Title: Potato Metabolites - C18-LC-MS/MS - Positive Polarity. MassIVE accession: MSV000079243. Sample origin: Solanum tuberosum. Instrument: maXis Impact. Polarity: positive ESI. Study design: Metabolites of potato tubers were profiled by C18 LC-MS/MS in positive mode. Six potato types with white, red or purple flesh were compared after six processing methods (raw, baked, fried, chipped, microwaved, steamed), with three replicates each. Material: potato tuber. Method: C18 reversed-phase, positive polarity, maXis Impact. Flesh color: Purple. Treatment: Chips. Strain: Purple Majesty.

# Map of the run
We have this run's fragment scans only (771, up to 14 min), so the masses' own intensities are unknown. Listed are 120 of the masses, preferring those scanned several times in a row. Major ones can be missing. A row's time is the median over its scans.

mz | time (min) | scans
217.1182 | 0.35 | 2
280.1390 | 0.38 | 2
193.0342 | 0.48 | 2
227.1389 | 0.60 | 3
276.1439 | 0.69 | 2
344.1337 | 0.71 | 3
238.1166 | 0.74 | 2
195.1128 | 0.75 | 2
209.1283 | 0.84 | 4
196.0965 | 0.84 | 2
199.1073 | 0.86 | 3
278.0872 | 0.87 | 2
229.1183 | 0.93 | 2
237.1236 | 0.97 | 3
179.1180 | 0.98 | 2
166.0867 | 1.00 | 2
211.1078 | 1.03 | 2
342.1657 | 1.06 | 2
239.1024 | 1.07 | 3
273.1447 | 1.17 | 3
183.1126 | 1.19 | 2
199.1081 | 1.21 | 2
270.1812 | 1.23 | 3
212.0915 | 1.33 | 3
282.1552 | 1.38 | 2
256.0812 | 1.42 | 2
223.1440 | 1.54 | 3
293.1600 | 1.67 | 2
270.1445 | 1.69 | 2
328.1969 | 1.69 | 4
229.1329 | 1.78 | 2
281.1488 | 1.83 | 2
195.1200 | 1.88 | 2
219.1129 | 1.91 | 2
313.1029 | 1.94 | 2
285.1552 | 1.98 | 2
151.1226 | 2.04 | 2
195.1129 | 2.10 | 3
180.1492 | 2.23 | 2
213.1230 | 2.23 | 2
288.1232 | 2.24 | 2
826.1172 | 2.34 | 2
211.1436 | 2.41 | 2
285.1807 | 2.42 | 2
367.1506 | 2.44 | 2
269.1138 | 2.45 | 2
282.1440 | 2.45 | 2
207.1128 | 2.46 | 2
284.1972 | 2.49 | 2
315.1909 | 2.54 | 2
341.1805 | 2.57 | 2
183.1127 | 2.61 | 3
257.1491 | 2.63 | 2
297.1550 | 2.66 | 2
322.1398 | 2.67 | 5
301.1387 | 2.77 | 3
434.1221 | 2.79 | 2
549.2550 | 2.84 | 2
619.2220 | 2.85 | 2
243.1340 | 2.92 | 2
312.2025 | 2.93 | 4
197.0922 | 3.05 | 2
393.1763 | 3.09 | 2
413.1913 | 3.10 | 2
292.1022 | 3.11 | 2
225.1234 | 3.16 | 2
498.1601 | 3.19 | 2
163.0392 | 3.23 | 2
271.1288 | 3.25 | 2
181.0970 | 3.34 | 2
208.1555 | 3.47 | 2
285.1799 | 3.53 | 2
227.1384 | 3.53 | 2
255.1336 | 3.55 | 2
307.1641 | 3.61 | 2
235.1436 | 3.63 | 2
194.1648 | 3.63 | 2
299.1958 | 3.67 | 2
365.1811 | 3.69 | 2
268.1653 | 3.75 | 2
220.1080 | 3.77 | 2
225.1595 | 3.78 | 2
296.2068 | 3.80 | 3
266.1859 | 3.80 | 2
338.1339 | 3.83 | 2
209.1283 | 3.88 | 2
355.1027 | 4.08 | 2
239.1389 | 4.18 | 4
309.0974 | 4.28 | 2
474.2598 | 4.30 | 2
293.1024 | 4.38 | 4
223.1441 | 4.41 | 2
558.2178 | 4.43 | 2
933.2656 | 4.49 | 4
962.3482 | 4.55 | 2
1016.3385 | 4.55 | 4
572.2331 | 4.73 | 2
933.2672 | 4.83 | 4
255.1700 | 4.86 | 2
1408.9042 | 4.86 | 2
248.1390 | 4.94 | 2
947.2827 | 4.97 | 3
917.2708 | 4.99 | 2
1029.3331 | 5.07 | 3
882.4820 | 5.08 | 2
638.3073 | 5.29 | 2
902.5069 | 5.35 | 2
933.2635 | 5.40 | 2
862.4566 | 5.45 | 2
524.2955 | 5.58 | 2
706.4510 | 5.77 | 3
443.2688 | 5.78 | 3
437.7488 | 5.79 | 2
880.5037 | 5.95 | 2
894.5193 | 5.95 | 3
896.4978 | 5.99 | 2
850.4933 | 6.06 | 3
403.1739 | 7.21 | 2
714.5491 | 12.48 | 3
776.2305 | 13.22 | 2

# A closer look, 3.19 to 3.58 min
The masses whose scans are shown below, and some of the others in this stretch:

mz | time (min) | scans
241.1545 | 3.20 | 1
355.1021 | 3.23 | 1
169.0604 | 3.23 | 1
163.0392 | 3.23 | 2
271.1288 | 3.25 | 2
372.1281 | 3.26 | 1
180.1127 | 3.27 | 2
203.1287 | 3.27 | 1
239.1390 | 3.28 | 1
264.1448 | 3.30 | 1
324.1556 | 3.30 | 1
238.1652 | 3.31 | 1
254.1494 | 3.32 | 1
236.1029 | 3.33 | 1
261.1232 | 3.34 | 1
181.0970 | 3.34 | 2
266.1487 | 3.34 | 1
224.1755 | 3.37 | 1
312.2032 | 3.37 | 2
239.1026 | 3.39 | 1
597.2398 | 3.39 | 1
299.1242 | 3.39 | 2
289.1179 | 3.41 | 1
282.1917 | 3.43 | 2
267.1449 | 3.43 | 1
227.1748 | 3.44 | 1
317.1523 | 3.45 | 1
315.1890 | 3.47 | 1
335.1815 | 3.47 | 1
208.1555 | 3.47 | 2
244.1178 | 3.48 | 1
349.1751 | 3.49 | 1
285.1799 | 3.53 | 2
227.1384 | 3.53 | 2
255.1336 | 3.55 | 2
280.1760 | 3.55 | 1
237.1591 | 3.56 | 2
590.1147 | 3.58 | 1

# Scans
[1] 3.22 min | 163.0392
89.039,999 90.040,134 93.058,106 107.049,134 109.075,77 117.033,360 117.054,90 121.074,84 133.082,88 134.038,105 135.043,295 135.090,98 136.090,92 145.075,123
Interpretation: Composition C9H7O3+; not identified further. Estimated probability 1.00.
Peaks:
  m/z 89.039 C7H5+ (loss of C2H2O3)
  m/z 107.049 C7H7O+ (loss of C2O2)
  m/z 117.033 C8H5O+ (loss of CH2O2)
  m/z 135.043 C8H7O2+ (loss of CO)
Possible structures (probability):
  Caffeic acid, O=C(O)C=Cc1ccc(O)c(O)c1 as [M+H-H2O]+ 21%
  2-hydroxycyclohepta[b]furan-8-one, O=c1ccccc2cc(O)oc12 as [M+H]+ 5%
  4-oxatricyclo[5.2.1.02,6]deca-2(6),8-diene-3,5-dione, O=C1OC(=O)C2=C1C1C=CC2C1 as [M+H]+ 3%
  none of these 71%

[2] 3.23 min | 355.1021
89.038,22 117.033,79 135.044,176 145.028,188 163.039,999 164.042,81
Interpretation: Putatively Chlorogenic Acid (C16H18O9, [M+H]+): O=C(C=Cc1ccc(O)c(O)c1)OC1CC(O)(C(=O)O)CC(O)C1O The isomer Cryptochlorogenic acid (O=C(C=Cc1ccc(O)c(O)c1)OC1C(O)CC(O)(C(=O)O)CC1O) fits about as well.
Peaks:
  m/z 89.038 C7H5+
  m/z 117.033 C8H5O+
  m/z 135.044 C8H7O2+
  m/z 145.028 C9H5O2+
  m/z 163.039 C9H7O3+ (loss of C7H12O6)

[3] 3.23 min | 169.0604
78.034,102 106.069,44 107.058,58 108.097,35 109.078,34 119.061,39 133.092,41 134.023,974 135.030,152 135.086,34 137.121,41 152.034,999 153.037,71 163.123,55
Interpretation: Tentative composition C7H9N2O3+. This spectrum alone may not be enough to confirm it. Estimated probability 0.80.
Peaks:
  m/z 78.034 C5H4N+ (loss of C2H5NO3)
  m/z 134.023 C7H4NO2+ (loss of H2O + NH3)
  m/z 152.034 C7H6NO3+ (loss of NH3)
Possible structures (probability):
  NNc1c(O)cccc1C(=O)O as [M+H]+ (in silico) 6%
  5-hydrazinyl-2-hydroxybenzoic acid, NNc1ccc(O)c(C(=O)O)c1 as [M+H]+ 6%
  3-hydrazinyl-2-hydroxybenzoic acid, NNc1cccc(C(=O)O)c1O as [M+H]+ 5%
  3-hydrazinyl-4-hydroxybenzoic acid, NNc1cc(C(=O)O)ccc1O as [M+H]+ 4%
  2-Nitrosobenzoic acid, O=Nc1ccccc1C(=O)O as [M+NH4]+ 4%
  none of these 75%

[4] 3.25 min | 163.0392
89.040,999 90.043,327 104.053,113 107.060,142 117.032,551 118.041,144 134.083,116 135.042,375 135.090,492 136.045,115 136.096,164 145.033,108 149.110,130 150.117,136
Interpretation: Likely formula C9H6O3 ([M+H]+, ion C9H7O3+).

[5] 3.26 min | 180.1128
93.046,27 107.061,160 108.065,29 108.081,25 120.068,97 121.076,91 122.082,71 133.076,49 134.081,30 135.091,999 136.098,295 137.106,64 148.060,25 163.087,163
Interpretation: Likely formula C9H13N3O ([M+H]+, ion C9H14N3O+). Estimated probability 0.82. Class: Diazines.
Peaks:
  m/z 107.061 C6H7N2+ (loss of C3H7NO)
  m/z 121.076 C7H9N2+ (loss of C2H5NO)
  m/z 133.076 C8H9N2+ (loss of CH5NO)
  m/z 135.091 C8H11N2+ (loss of CH3NO)
  m/z 163.087 C9H11N2O+ (loss of NH3)

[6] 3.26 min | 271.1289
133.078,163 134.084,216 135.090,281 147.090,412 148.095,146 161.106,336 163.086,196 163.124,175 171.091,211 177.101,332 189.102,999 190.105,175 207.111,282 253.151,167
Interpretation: Likely formula C12H18N2O5 ([M+H]+, ion C12H19N2O5+). Estimated probability 0.97.
Peaks:
  m/z 134.084 C8H10N2+•
  m/z 135.090 C8H11N2+ (loss of C4H8O5)
  m/z 161.106 C10H13N2+ (loss of C2H6O5)
  m/z 163.086 C9H11N2O+ (loss of C3H8O4)
  m/z 163.124 C10H15N2+ (loss of C2H4O5)
  m/z 171.091 C11H11N2+
  m/z 177.101 C10H13N2O+ (loss of C2H6O4)
  m/z 189.102 C11H13N2O+
  m/z 207.111 C11H15N2O2+ (loss of CH2O2 + H2O)

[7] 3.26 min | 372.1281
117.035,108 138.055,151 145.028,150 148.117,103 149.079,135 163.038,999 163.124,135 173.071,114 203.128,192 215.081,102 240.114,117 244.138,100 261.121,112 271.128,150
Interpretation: Comes out with scan 2, and together they fit one molecule, C16H18O9, as [M+H]+ there and [M+NH4]+ here. That would make the ion C16H22NO9+.
Peaks:
  m/z 145.028 C9H5O2+
  m/z 163.038 C9H7O3+
  m/z 203.128 C10H19O4+ (loss of C6H3NO5)

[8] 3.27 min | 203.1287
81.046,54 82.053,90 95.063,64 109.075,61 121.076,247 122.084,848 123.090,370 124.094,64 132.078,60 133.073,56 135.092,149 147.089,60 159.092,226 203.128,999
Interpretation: Likely formula C11H14N4 ([M+H]+, ion C11H15N4+). Estimated probability 0.82.
Peaks:
  m/z 109.075 C6H9N2+ (loss of C5H6N2)
  m/z 121.076 C7H9N2+ (loss of C4H6N2)
  m/z 122.084 C7H10N2+•
  m/z 135.092 C8H11N2+ (loss of C3H4N2)
  m/z 159.092 C10H11N2+ (loss of CH4N2)
  m/z 203.128 C11H15N4+ precursor

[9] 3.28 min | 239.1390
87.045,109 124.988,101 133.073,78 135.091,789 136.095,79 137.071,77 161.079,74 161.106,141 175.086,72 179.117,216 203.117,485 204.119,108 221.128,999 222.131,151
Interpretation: Likely formula C12H18N2O3 ([M+H]+, ion C12H19N2O3+). Estimated probability 0.83.
Peaks:
  m/z 87.045 C4H7O2+ (loss of C8H12N2O)
  m/z 135.091 C8H11N2+ (loss of C4H8O3)
  m/z 137.071 C7H9N2O+ (loss of C5H10O2)
  m/z 175.086 C10H11N2O+
  m/z 179.117 C10H15N2O+ (loss of C2H4O2)
  m/z 203.117 C12H15N2O+ (loss of 2 H2O)
  m/z 221.128 C12H17N2O2+ (loss of H2O)
Possible structures for C12H18N2O3 [M+H]+ (probability):
  N-[3-[bis(2-hydroxyethyl)amino]phenyl]acetamide, CC(=O)Nc1cccc(N(CCO)CCO)c1 37%
  3-[2-(2-methyloxan-2-yl)-1H-imidazol-5-yl]propanoic acid, CC1(c2ncc(CCC(=O)O)[nH]2)CCCCO1 4%
  CC1CC(=O)c2c(CO)nn(CCCO)c2C1 3%
  none of these 56%

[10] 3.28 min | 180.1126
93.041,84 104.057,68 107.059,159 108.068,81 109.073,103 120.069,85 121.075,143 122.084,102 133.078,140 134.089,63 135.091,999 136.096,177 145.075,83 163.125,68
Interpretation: Likely formula C9H13N3O ([M+H]+, ion C9H14N3O+). Estimated probability 0.88.
Peaks:
  m/z 122.084 C7H10N2+•
  m/z 135.091 C8H11N2+ (loss of CH3NO)
  m/z 145.075 C9H9N2+ (loss of H2O + NH3)

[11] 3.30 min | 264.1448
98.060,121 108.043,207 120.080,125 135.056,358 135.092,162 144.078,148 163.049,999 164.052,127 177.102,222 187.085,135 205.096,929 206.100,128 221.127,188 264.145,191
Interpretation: Tentative composition C12H18N5O2+. Estimated probability 0.66.
Peaks:
  m/z 98.060 C5H8NO+ (loss of C7H10N4O)
  m/z 120.080 C8H10N+ (loss of C4H8N4O2)
  m/z 135.056 C7H7N2O+ (loss of C5H11N3O)
  m/z 135.092 C8H11N2+ (loss of C4H7N3O2)
  m/z 163.049 C8H7N2O2+ (loss of C4H11N3)
  m/z 177.102 C10H13N2O+ (loss of C2H5N3O)
  m/z 187.085 C9H9N5+•
  m/z 205.096 C11H13N2O2+ (loss of CH5N3)
  m/z 264.145 C12H18N5O2+ precursor

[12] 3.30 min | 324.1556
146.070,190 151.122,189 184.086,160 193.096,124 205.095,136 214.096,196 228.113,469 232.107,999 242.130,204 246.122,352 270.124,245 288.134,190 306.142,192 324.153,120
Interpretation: Tentative composition C15H22N3O5+. Estimated probability 0.62.
Peaks:
  m/z 151.122 C9H15N2+ (loss of C6H7NO5)
  m/z 193.096 C10H13N2O2+ (loss of C5H9NO3)
  m/z 205.095 C11H13N2O2+ (loss of C4H9NO3)
  m/z 214.096 C12H12N3O+
  m/z 228.113 C13H14N3O+
  m/z 232.107 C12H14N3O2+ (loss of C3H8O3)
  m/z 242.130 C14H16N3O+
  m/z 246.122 C13H16N3O2+ (loss of C2H6O3)
  m/z 270.124 C15H16N3O2+ (loss of 3 H2O)
  m/z 288.134 C15H18N3O3+ (loss of 2 H2O)
  m/z 324.153 C15H22N3O5+ precursor
Possible structures for C15H21N3O5 [M+H]+ (probability):
  O=C(O)CC(O)Cc1nc2ccc(N(CCO)CCO)cc2[nH]1 (in silico) 11%
  none of these 89%

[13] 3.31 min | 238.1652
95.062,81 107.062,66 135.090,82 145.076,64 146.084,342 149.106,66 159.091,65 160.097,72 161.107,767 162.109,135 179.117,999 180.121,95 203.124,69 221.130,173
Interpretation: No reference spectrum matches. No confident formula.

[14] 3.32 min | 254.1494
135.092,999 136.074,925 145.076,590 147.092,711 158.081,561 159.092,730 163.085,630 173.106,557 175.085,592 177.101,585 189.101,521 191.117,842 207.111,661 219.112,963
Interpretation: Likely formula C12H19N3O3 ([M+H]+, ion C12H20N3O3+). Estimated probability 0.81.
Peaks:
  m/z 135.092 C8H11N2+ (loss of C4H9NO3)
  m/z 145.076 C9H9N2+
  m/z 147.092 C9H11N2+ (loss of C3H9NO3)
  m/z 158.081 C7H12NO3+ (loss of C5H8N2)
  m/z 159.092 C10H11N2+
  m/z 163.085 C9H11N2O+ (loss of C3H9NO2)
  m/z 175.085 C10H11N2O+
  m/z 177.101 C10H13N2O+ (loss of C2H7NO2)
  m/z 189.101 C11H13N2O+
  m/z 191.117 C11H15N2O+ (loss of CH5NO2)
  m/z 207.111 C11H15N2O2+ (loss of CH5NO)
  m/z 219.112 C12H15N2O2+ (loss of H2O + NH3)

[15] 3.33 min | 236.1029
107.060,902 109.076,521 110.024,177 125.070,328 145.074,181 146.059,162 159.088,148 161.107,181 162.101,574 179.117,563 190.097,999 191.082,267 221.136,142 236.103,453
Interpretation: Composition C11H14N3O3+; not identified further. Estimated probability 0.99.
Peaks:
  m/z 107.060 C6H7N2+ (loss of C5H7NO3)
  m/z 109.076 C6H9N2+ (loss of C5H5NO3)
  m/z 110.024 C5H4NO2+ (loss of C6H10N2O)
  m/z 125.070 C6H9N2O+ (loss of C5H5NO2)
  m/z 146.059 C9H8NO+ (loss of C2H6N2O2)
  m/z 161.107 C10H13N2+ (loss of CHNO3)
  m/z 162.101 C9H12N3+ (loss of C2H2O3)
  m/z 190.097 C10H12N3O+ (loss of CH2O2)
  m/z 191.082 C10H11N2O2+ (loss of CH3NO)
  m/z 236.103 C11H14N3O3+ precursor

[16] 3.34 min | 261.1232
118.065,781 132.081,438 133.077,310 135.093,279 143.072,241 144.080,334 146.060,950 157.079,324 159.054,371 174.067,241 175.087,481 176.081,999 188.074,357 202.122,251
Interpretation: Tentative composition C14H17N2O3+. Estimated probability 0.61.
Peaks:
  m/z 118.065 C8H8N+ (loss of C6H9NO3)
  m/z 132.081 C9H10N+ (loss of C5H7NO3)
  m/z 133.077 C8H9N2+ (loss of C6H8O3)
  m/z 143.072 C10H9N+•
  m/z 144.080 C10H10N+ (loss of C4H7NO3)
  m/z 146.060 C9H8NO+ (loss of C5H9NO2)
  m/z 159.054 C9H7N2O+ (loss of C5H10O2)
  m/z 174.067 C11H10O2+•
  m/z 175.087 C10H11N2O+ (loss of C4H6O2)
  m/z 202.122 C13H16NO+ (loss of CHNO2)

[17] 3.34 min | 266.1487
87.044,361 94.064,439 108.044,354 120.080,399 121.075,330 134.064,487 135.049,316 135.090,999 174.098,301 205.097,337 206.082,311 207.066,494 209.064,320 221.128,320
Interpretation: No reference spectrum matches. No confident formula. Losses from the precursor: CH3NO to 221.128. Low-mass fragments fit 87.044 C4H7O2+.

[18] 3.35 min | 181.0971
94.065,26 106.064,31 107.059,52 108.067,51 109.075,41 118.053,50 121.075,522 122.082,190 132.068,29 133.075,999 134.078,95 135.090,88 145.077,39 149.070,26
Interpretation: Composition C9H13N2O2+; not identified further. Estimated probability 1.00.
Peaks:
  m/z 107.059 C6H7N2+ (loss of C3H6O2)
  m/z 109.075 C6H9N2+ (loss of C3H4O2)
  m/z 121.075 C7H9N2+ (loss of C2H4O2)
  m/z 133.075 C8H9N2+ (loss of CH4O2)
  m/z 135.090 C8H11N2+ (loss of CH2O2)

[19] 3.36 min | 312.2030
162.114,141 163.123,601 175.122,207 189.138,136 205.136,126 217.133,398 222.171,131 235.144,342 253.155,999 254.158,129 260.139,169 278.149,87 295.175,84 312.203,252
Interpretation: Tentative composition C14H26N5O3+. Estimated probability 0.59.
Peaks:
  m/z 162.114 C10H14N2+•
  m/z 163.123 C10H15N2+ (loss of C4H11N3O3)
  m/z 175.122 C11H15N2+ (loss of C3H11N3O3)
  m/z 189.138 C12H17N2+ (loss of C2H9N3O3)
  m/z 217.133 C13H17N2O+
  m/z 222.171 C11H20N5+ (loss of C3H6O3)
  m/z 235.144 C13H19N2O2+ (loss of CH7N3O)
  m/z 253.155 C13H21N2O3+ (loss of CH5N3)
  m/z 295.175 C14H23N4O3+ (loss of NH3)
  m/z 312.203 C14H26N5O3+ precursor

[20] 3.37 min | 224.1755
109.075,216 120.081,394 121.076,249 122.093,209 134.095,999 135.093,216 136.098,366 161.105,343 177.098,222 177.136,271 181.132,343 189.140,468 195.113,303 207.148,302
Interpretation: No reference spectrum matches. No confident formula. Losses from the precursor: NH3 to 207.148. Low-mass fragments fit 121.076 C7H9N2+, 120.081 C8H10N+. Possible markers: 120.081 (phenylalanine immonium).

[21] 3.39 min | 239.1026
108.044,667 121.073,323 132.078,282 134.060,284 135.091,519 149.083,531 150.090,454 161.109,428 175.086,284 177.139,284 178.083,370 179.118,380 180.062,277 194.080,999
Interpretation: Tentative composition C11H15N2O4+. Estimated probability 0.68.
Peaks:
  m/z 108.044 C6H6NO+ (loss of C5H9NO3)
  m/z 134.060 C8H8NO+ (loss of C3H7NO3)
  m/z 135.091 C8H11N2+ (loss of C3H4O4)
  m/z 149.083 C9H11NO+•
  m/z 175.086 C10H11N2O+ (loss of CH2O2 + H2O)
  m/z 194.080 C10H12NO3+ (loss of CH3NO)

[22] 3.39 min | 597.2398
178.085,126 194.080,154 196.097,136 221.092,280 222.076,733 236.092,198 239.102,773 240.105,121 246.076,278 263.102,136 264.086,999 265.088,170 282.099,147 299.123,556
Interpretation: Tentative composition C26H37N4O12+. Estimated probability 0.86.
Peaks:
  m/z 194.080 C10H12NO3+
  m/z 196.097 C10H14NO3+
  m/z 221.092 C11H13N2O3+
  m/z 222.076 C11H12NO4+
  m/z 236.092 C12H14NO4+
  m/z 239.102 C11H15N2O4+
  m/z 246.076 C13H12NO4+
  m/z 263.102 C13H15N2O4+
  m/z 264.086 C13H14NO5+
  m/z 282.099 C13H16NO6+
  m/z 299.123 C13H19N2O6+

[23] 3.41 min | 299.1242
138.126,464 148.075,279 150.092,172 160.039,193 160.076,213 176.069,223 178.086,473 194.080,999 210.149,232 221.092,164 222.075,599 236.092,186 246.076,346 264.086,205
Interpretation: Tentative composition C13H19N2O6+. Estimated probability 0.81.
Peaks:
  m/z 148.075 C9H10NO+ (loss of C4H9NO5)
  m/z 150.092 C9H12NO+ (loss of C4H7NO5)
  m/z 160.039 C9H6NO2+
  m/z 160.076 C10H10NO+ (loss of C3H9NO5)
  m/z 176.069 C10H10NO2+ (loss of C3H9NO4)
  m/z 178.086 C10H12NO2+ (loss of C3H7NO4)
  m/z 194.080 C10H12NO3+ (loss of C3H7NO3)
  m/z 221.092 C11H13N2O3+ (loss of C2H6O3)
  m/z 222.075 C11H12NO4+ (loss of C2H7NO2)
  m/z 236.092 C12H14NO4+ (loss of CH5NO2)
  m/z 246.076 C13H12NO4+ (loss of 2 H2O + NH3)
  m/z 264.086 C13H14NO5+ (loss of H2O + NH3)

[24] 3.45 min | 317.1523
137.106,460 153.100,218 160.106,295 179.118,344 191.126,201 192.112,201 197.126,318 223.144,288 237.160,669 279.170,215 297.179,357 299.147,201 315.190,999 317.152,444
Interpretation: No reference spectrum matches. No confident formula.

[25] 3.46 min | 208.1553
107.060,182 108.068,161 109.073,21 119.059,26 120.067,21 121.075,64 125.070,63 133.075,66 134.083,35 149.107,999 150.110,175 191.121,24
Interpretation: Likely formula C10H17N5 ([M+H]+, ion C10H18N5+). Estimated probability 0.91.
Peaks:
  m/z 107.060 C6H7N2+ (loss of C4H11N3)
  m/z 108.068 C6H8N2+•
  m/z 121.075 C7H9N2+ (loss of C3H9N3)
  m/z 133.075 C8H9N2+ (loss of C2H9N3)
  m/z 149.107 C9H13N2+ (loss of CH5N3)

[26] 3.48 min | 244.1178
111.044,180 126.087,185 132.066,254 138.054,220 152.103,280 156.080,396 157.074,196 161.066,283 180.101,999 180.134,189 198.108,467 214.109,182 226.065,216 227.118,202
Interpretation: Tentative composition C11H18NO5+.

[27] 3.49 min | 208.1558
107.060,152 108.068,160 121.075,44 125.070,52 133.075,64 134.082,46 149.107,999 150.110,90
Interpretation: Likely formula C10H17N5 ([M+H]+, ion C10H18N5+). Estimated probability 0.91.
Peaks:
  m/z 107.060 C6H7N2+ (loss of C4H11N3)
  m/z 108.068 C6H8N2+•
  m/z 121.075 C7H9N2+ (loss of C3H9N3)
  m/z 133.075 C8H9N2+ (loss of C2H9N3)
  m/z 149.107 C9H13N2+ (loss of CH5N3)

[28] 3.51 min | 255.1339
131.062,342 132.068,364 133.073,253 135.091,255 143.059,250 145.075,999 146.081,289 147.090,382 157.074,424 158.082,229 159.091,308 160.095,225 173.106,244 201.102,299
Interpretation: Likely formula C12H18N2O4 ([M+H]+, ion C12H19N2O4+). Estimated probability 0.93.
Peaks:
  m/z 132.068 C8H8N2+•
  m/z 135.091 C8H11N2+ (loss of C4H8O4)
  m/z 143.059 C9H7N2+
  m/z 145.075 C9H9N2+
  m/z 146.081 C6H12NO3+ (loss of C6H7NO)
  m/z 158.082 C10H10N2+•
  m/z 159.091 C10H11N2+
  m/z 173.106 C11H13N2+
  m/z 201.102 C12H13N2O+ (loss of 3 H2O)

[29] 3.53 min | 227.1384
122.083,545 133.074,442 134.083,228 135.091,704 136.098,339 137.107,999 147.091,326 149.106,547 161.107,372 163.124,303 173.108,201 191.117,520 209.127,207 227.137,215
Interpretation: Likely formula C11H18N2O3 ([M+H]+, ion C11H19N2O3+). Estimated probability 0.97. Class: Diazines.
Peaks:
  m/z 122.083 C7H10N2+•
  m/z 134.083 C8H10N2+•
  m/z 135.091 C8H11N2+ (loss of C3H8O3)
  m/z 136.098 C5H14NO3+ (loss of C6H5N)
  m/z 137.107 C8H13N2+ (loss of C3H6O3)
  m/z 147.091 C9H11N2+
  m/z 149.106 C9H13N2+ (loss of C2H6O3)
  m/z 161.107 C10H13N2+
  m/z 163.124 C10H15N2+ (loss of CH2O2 + H2O)
  m/z 173.108 C11H13N2+ (loss of 3 H2O)
  m/z 191.117 C11H15N2O+ (loss of 2 H2O)
  m/z 209.127 C11H17N2O2+ (loss of H2O)
  m/z 227.137 C11H19N2O3+ precursor

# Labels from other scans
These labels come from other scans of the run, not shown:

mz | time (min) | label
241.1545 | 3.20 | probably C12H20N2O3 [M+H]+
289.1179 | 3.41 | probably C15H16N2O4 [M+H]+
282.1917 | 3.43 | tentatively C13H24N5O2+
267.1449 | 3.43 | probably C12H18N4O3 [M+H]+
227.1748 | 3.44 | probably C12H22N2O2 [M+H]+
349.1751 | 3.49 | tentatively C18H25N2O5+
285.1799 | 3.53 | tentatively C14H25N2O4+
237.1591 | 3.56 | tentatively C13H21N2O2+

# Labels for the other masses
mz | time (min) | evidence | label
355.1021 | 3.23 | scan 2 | putatively Chlorogenic Acid or an isomer, C16H18O9 [M+H]+
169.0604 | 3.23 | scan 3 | tentatively C7H9N2O3+
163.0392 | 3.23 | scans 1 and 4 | probably C9H6O3 [M+H]+
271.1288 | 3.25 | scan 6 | probably C12H18N2O5 [M+H]+
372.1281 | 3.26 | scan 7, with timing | probably [M+NH4]+ of the molecule that gives 355.1021 (putatively Chlorogenic Acid or an isomer)
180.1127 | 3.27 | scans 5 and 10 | probably C9H13N3O [M+H]+
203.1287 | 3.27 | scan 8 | probably C11H14N4 [M+H]+
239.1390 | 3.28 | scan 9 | probably C12H18N2O3 [M+H]+
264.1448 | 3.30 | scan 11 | tentatively C12H18N5O2+
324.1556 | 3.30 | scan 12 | tentatively C15H22N3O5+
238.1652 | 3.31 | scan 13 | unknown
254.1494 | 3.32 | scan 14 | probably C12H19N3O3 [M+H]+
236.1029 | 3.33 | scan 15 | C11H14N3O3+
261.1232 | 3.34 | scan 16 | tentatively C14H17N2O3+
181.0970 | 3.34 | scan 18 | C9H13N2O2+
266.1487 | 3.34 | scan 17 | unknown
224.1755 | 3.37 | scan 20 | unknown
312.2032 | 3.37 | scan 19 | tentatively C14H26N5O3+
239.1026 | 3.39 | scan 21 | tentatively C11H15N2O4+
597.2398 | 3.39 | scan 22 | tentatively C26H37N4O12+
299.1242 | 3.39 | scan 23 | tentatively C13H19N2O6+
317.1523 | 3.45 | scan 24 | unknown
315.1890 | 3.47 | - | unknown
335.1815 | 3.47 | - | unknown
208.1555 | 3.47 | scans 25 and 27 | probably C10H17N5 [M+H]+
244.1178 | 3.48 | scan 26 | tentatively C11H18NO5+
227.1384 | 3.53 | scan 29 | probably C11H18N2O3 [M+H]+
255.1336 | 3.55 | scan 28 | probably C12H18N2O4 [M+H]+
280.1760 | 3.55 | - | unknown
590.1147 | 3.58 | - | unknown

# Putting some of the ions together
- At 3.23 min, 2 masses probably come from one molecule, putatively Chlorogenic Acid or an isomer (C16H18O9): 355.1021 [M+H]+ and 372.1281 [M+NH4]+.